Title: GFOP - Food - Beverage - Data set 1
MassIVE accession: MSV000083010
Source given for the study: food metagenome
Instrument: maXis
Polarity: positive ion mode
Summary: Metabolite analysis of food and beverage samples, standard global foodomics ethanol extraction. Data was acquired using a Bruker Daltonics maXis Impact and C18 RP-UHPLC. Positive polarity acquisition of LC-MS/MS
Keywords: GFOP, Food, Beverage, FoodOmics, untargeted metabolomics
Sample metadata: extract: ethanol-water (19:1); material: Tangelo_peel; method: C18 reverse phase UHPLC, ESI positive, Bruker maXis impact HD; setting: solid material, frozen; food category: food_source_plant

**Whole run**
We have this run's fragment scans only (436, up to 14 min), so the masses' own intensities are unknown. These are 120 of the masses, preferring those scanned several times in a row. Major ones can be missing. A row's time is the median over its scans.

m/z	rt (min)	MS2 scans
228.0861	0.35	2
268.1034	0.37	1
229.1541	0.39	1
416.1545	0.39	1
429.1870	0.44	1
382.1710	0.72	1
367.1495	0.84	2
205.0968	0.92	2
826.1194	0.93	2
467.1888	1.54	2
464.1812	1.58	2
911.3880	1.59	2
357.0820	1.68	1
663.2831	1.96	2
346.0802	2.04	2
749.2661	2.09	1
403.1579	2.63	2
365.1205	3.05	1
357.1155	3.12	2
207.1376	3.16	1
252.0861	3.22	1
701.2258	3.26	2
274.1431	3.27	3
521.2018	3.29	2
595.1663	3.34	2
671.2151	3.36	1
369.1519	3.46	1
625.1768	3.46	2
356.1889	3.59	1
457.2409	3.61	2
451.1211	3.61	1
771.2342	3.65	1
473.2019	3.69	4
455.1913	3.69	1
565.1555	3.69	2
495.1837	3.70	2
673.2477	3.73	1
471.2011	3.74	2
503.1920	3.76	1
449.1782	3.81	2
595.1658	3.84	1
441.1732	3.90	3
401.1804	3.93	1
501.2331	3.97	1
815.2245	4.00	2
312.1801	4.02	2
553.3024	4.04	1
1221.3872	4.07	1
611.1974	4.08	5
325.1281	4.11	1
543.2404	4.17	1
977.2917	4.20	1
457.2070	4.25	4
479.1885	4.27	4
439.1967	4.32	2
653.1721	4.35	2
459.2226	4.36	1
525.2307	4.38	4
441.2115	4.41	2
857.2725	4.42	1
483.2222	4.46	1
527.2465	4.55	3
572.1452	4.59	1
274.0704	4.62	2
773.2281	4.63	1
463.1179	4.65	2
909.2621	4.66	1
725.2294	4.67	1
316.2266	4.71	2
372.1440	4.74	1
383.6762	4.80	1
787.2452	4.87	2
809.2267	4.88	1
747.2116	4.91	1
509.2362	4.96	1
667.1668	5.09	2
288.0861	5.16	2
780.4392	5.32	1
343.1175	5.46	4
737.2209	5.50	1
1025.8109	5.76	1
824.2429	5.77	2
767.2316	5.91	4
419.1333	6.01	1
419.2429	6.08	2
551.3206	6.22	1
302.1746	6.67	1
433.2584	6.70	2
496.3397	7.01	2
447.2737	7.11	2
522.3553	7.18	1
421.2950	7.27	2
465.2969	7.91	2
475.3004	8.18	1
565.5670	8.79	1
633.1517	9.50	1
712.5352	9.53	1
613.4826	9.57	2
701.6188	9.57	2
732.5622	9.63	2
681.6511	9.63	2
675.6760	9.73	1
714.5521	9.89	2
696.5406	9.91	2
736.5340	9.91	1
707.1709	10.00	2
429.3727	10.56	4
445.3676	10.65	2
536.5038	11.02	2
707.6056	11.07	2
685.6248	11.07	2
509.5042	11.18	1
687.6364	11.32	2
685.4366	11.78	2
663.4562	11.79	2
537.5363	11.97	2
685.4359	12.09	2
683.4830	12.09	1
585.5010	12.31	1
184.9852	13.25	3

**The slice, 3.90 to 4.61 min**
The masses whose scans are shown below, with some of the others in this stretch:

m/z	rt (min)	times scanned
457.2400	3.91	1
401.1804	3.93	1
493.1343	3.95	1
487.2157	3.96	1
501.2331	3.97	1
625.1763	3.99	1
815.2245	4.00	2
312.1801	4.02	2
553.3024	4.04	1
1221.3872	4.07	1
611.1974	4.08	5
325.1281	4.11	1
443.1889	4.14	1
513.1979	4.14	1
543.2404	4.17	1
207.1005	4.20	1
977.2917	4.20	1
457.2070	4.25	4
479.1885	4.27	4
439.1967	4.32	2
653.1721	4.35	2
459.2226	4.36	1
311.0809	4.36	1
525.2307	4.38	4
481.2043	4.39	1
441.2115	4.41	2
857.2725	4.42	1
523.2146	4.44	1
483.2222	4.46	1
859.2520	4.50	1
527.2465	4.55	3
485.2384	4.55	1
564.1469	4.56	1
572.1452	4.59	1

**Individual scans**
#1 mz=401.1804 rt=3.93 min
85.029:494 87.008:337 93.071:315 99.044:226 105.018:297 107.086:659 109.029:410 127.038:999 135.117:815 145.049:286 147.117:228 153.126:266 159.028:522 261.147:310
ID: Peaks explained: 159.028 C6H7O5+, 135.117 C10H15+, 127.038 C6H7O3+, 109.029 C6H5O2+, 107.086 C8H11+, 85.029 C4H5O2+. Composition C19H29O9+; not identified further.

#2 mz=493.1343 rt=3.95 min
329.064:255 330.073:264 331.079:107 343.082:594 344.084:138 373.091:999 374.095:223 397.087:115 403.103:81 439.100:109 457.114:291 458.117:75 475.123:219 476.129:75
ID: Assigned ions: 475.123 C23H23O11+, 457.114 C23H21O10+, 439.100 C23H19O9+, 373.091 C19H17O8+, 343.082 C18H15O7+, 329.064 C17H13O7+. Composition C23H25O12+; not identified further. Class: Flavonoids.

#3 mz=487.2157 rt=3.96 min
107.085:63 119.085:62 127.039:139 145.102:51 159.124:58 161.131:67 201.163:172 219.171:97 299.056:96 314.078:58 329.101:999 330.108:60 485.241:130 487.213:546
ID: Composition C21H36NaO11+; not identified further. A better scan would help confirm this. Some main peaks are unassigned, so the spectrum may be mixed.

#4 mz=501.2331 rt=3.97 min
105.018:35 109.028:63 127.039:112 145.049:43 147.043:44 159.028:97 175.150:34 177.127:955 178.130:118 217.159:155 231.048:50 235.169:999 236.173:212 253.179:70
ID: Assigned ions: 235.169 C15H23O2+, 177.127 C12H17O+. Composition C24H37O11+; not identified further.

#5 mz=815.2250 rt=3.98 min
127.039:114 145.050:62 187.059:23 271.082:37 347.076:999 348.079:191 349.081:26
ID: Peaks explained: 347.076 C17H15O8+, 145.050 C6H9O4+, 127.039 C6H7O3+. Composition C35H43O22+; not identified further.

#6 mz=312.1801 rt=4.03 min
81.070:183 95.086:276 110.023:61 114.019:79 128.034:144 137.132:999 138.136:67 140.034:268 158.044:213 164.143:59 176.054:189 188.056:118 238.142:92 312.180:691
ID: Assigned product ions: 137.132 C10H17+, 95.086 C7H11+. Composition C16H26NO5+; not identified further.

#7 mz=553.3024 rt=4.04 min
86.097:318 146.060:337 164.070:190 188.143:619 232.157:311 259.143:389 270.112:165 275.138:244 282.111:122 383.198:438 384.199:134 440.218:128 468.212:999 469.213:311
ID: Assigned product ions: 468.212 C25H30N3O6+, 259.143 C15H19N2O2+, 188.143 C13H18N+. Composition C30H41N4O6+; not identified further.

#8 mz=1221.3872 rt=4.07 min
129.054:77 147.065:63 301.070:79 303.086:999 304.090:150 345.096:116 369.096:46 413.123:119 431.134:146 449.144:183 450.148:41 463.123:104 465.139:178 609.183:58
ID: Peaks explained: 465.139 C22H25O11+, 449.144 C22H25O10+, 303.086 C16H15O6+. Composition C56H69O30+; not identified further. Class: Flavonoids.

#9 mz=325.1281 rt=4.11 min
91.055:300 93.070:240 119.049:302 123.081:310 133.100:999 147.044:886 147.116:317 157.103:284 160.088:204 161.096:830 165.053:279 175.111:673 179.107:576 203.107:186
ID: Assigned product ions: 175.111 C12H15O+, 161.096 C11H13O+, 147.044 C9H7O2+, 133.100 C10H13+. C16H21O7+; most likely C16H20O7 as [M+H]+. No structure assigned.

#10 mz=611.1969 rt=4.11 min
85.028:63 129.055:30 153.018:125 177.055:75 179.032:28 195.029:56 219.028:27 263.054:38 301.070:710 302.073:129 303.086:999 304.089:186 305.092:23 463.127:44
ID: Fragments: 303.086 C16H15O6+, 301.070 C16H13O6+. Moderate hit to Hesperidin, COc1ccc(C2CC(=O)c3c(O)cc(OC4OC(COC5OC(C)C(O)C(O)C5O)C(O)C(O)C4O)cc3O2)cc1O; C28H34O15 as [M+H]+. The formula is firmer than the structure. Alternative with the same formula: Neohesperidin (COc1ccc(C2CC(=O)c3c(O)cc(OC4OC(CO)C(O)C(O)C4OC4OC(C)C(O)C(O)C4O)cc3O2)cc1O). Class: Flavonoids.

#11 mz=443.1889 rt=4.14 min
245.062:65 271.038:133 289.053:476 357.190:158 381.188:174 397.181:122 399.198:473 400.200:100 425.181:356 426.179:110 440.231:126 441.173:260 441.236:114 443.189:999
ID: Precursor loses CO2 to 399.198. Peaks explained: 399.198 C18H32NaO8+, 289.053 C9H14NaO9+. C19H32NaO10+; most likely C19H32O10 as [M+Na]+. No structure assigned.

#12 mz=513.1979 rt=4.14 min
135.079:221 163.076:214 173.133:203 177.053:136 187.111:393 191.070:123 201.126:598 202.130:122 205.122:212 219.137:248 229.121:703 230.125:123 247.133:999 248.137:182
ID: Assigned ions: 247.133 C15H19O3+, 229.121 C15H17O2+, 219.137 C14H19O2+, 201.126 C14H17O+, 187.111 C13H15O+, 135.079 C9H11O+. C24H33O12+; most likely C24H32O12 as [M+H]+. No structure assigned. Class: Prenol lipids.

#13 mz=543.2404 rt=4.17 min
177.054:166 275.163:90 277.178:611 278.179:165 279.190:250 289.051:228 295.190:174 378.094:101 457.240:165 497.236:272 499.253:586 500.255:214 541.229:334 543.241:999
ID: Precursor loses C3H2O3 to 457.240. Fragments: 497.236 C23H38NaO10+, 457.240 C21H38NaO9+, 295.190 C17H27O4+, 277.178 C15H26NaO3+, 275.163 C17H23O3+, 177.054 C10H9O3+. C24H40NaO12+; most likely C24H40O12 as [M+Na]+. No structure assigned.

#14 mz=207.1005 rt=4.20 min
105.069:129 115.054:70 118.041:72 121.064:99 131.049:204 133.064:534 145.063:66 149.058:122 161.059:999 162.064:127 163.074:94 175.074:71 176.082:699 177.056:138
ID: Assigned ions: 175.074 C11H11O2+, 161.059 C10H9O2+, 133.064 C9H9O+, 131.049 C9H7O+, 121.064 C8H9O+, 105.069 C8H9+. Composition C12H15O3+; not identified further.

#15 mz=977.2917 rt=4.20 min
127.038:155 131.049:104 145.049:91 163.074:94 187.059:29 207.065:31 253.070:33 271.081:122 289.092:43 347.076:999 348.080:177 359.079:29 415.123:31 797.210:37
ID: Assigned ions: 347.076 C17H15O8+, 271.081 C12H15O7+, 163.074 C10H11O2+, 145.049 C6H9O4+, 131.049 C9H7O+, 127.038 C6H7O3+. Best ion formula, uncertain: C45H53O24+.

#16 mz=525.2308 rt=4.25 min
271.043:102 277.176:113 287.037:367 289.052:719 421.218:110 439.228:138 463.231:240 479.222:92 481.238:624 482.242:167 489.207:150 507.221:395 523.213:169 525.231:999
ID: Fragments: 481.238 C23H38NaO9+, 289.052 C9H14NaO9+. C24H38NaO11+; most likely C24H38O11 as [M+Na]+. No structure assigned.

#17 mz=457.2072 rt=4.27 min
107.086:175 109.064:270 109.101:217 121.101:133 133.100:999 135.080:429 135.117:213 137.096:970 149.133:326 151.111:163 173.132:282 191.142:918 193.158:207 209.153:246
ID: Assigned product ions: 191.142 C13H19O+, 137.096 C9H13O+, 133.100 C10H13+. C22H33O10+; most likely C22H32O10 as [M+H]+. No structure assigned. Class: Fatty Acyls.
Structure candidates for C22H32O10 [M+H]+, most likely first:
  CC1=CC(=O)CC(C)(C)C1C=CC(C)OC1OC(COC(=O)CC(=O)O)C(O)C(O)C1O (in silico): 19%
  other: 81%

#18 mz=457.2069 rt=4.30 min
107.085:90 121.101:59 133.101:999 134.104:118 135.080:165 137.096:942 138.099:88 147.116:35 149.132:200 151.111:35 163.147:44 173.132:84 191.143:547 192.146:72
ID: Fragment formulas: 191.143 C13H19O+, 149.132 C11H17+, 137.096 C9H13O+, 133.101 C10H13+. Composition C22H33O10+; not identified further. Class: Fatty Acyls.

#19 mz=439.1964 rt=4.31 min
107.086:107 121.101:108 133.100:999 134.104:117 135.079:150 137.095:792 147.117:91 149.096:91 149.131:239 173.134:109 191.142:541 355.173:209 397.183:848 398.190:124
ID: Composition C22H31O9+; not identified further. A better scan would help confirm this.

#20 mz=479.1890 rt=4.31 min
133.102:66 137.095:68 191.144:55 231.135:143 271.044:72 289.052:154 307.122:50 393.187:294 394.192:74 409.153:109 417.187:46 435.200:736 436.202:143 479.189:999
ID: Elutes with scan 17, and the two masses fit one molecule, C22H32O10, as [M+H]+ there and [M+Na]+ here. The ion is then C22H32NaO10+.
Structure candidates for C22H32O10 [M+Na]+, most likely first:
  CC1=CC(=O)CC(C)(C)C1C=CC(C)OC1OC(COC(=O)CC(=O)O)C(O)C(O)C1O (in silico): 19%
  other: 81%

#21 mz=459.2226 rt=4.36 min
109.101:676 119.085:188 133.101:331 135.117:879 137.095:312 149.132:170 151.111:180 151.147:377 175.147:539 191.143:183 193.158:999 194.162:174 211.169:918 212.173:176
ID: Precursor loses C12H20O10 to 135.117. Fragments: 211.169 C13H23O2+, 193.158 C13H21O+. [M+H]+ of C22H34O10; a weak lead is CC1=CC(=O)CC(C)(C)C1CCC(C)OC1OC(COC(=O)CC(=O)O)C(O)C(O)C1O or something close to it. Class: Fatty Acyls.

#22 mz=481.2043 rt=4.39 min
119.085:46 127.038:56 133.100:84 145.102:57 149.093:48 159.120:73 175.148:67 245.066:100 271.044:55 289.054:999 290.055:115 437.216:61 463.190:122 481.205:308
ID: Comes out with scan 21, and the two masses fit one molecule, C22H34O10, as [M+H]+ there and [M+Na]+ here. That would make the ion C22H34NaO10+.

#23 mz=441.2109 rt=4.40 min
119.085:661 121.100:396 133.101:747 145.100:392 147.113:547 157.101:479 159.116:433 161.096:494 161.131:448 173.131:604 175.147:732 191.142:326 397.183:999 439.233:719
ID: Best ion formula, uncertain: C22H33O9+. A better scan would help confirm this.

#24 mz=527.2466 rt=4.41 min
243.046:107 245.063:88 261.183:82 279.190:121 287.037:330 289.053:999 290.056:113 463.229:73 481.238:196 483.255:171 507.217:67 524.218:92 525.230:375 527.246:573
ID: Assigned ions: 481.238 C23H38NaO9+, 289.053 C9H14NaO9+, 287.037 C9H12NaO9+. C24H40NaO11+; most likely C24H40O11 as [M+Na]+. No structure assigned.

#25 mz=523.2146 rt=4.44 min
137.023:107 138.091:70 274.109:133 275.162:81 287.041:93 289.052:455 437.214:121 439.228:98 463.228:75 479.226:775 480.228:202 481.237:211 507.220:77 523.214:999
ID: Precursor loses C3H2O3 to 437.214. C24H36NaO11+; most likely C24H36O11 as [M+Na]+. No structure assigned.

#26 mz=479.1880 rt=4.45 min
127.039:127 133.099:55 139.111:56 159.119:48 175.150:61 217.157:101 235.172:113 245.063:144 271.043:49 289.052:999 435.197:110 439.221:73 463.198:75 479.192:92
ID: Appears at about the same time as scan 17, and the two masses fit one molecule, C22H32O10, as [M+H]+ there and [M+Na]+ here. That would make the ion C22H32NaO10+.
Structure candidates for C22H32O10 [M+Na]+, most likely first:
  CC1=CC(=O)CC(C)(C)C1C=CC(C)OC1OC(COC(=O)CC(=O)O)C(O)C(O)C1O (in silico): 16%
  CC(=O)C=CC1C(C)=CC(OC2OC(COC(=O)CC(=O)O)C(O)C(O)C2O)CC1(C)C (in silico): 3%
  other: 81%

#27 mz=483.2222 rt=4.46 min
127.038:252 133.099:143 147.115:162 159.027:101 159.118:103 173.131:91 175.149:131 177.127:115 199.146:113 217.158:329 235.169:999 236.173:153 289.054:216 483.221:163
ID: Formula: undetermined. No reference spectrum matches.

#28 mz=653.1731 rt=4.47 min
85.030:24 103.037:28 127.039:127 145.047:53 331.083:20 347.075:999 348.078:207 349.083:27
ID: Peaks explained: 347.075 C17H15O8+, 127.039 C6H7O3+. Composition C29H33O17+; not identified further.

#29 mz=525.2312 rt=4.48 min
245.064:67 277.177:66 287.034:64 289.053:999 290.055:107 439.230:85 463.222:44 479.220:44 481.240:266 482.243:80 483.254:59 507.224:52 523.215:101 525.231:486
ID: Peaks explained: 481.240 C23H38NaO9+, 289.053 C9H14NaO9+, 277.177 C15H26NaO3+. C24H38NaO11+; most likely C24H38O11 as [M+Na]+. No structure assigned.

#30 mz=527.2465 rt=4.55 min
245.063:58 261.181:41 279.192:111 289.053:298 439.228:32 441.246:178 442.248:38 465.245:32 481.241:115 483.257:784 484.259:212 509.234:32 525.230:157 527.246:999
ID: Fragments: 483.257 C23H40NaO9+, 289.053 C9H14NaO9+. C24H40NaO11+; most likely C24H40O11 as [M+Na]+. No structure assigned. Class: Prenol lipids.

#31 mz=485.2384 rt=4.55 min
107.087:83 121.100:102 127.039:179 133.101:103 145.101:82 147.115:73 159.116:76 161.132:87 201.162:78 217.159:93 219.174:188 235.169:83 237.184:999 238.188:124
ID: Assigned product ions: 237.184 C15H25O2+, 219.174 C15H23O+, 133.101 C10H13+, 127.039 C6H7O3+. Composition C24H37O10+; not identified further. Class: Prenol lipids.

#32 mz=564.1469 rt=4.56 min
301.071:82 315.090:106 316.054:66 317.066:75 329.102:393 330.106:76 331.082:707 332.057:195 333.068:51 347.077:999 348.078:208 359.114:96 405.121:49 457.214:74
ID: Ranked ion formulas (unconfirmed): C25H30N3O8S2+, score 0.16. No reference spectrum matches.

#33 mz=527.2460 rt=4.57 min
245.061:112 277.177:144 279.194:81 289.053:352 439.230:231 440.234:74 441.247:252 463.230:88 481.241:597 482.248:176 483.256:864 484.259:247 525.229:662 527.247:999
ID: Fragments: 483.256 C23H40NaO9+, 481.241 C23H38NaO9+, 289.053 C9H14NaO9+. C24H40NaO11+; most likely C24H40O11 as [M+Na]+. No structure assigned.

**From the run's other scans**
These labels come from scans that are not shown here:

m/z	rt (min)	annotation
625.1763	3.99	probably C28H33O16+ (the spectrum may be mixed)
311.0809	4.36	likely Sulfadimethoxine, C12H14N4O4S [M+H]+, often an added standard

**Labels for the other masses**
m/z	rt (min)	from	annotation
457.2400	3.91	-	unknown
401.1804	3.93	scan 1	C19H29O9+
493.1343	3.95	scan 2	C23H25O12+
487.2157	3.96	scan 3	probably C21H36NaO11+ (the spectrum may be mixed)
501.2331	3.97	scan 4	C24H37O11+
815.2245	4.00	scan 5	C35H43O22+
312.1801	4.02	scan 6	C16H26NO5+
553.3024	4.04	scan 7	C30H41N4O6+
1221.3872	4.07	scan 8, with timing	probably [2M+H]+ of the molecule that gives 611.1974 (tentatively Hesperidin or an isomer)
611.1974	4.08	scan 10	tentatively Hesperidin or an isomer, C28H34O15 [M+H]+
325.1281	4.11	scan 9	probably C16H20O7 [M+H]+
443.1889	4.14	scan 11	probably C19H32O10 [M+Na]+
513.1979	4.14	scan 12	probably C24H32O12 [M+H]+
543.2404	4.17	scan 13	probably C24H40O12 [M+Na]+
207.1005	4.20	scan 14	C12H15O3+
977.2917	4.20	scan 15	tentatively C45H53O24+
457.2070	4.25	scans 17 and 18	probably C22H32O10 [M+H]+
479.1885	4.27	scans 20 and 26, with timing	probably [M+Na]+ of the molecule that gives 457.2070 (C22H32O10)
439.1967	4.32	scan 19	probably C22H31O9+
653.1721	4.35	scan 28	C29H33O17+
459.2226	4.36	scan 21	tentatively CC1=CC(=O)CC(C)(C)C1CCC(C)OC1OC(COC(=O)CC(=O)O)C(O)C(O)C1O or an isomer, C22H34O10 [M+H]+
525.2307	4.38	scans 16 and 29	probably C24H38O11 [M+Na]+
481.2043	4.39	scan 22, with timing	probably [M+Na]+ of the molecule that gives 459.2226 (C22H34O10)
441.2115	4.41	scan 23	tentatively C22H33O9+
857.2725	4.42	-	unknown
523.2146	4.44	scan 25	probably C24H36O11 [M+Na]+
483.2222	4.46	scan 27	unknown
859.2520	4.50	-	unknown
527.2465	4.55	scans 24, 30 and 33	probably C24H40O11 [M+Na]+
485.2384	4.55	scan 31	C24H37O10+
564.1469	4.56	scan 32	unknown
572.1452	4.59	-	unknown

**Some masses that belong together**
- At 4.08 min, 2 masses probably come from one molecule, tentatively Hesperidin or an isomer (C28H34O15): 611.1974 [M+H]+ and 1221.3872 [2M+H]+.
- At 4.25 min, 2 masses probably come from one molecule, C22H32O10: 457.2070 [M+H]+ and 479.1885 [M+Na]+.
- At 4.36 min, 2 masses probably come from one molecule, tentatively CC1=CC(=O)CC(C)(C)C1CCC(C)OC1OC(COC(=O)CC(=O)O)C(O)C(O)C1O or an isomer (C22H34O10): 459.2226 [M+H]+ and 481.2043 [M+Na]+.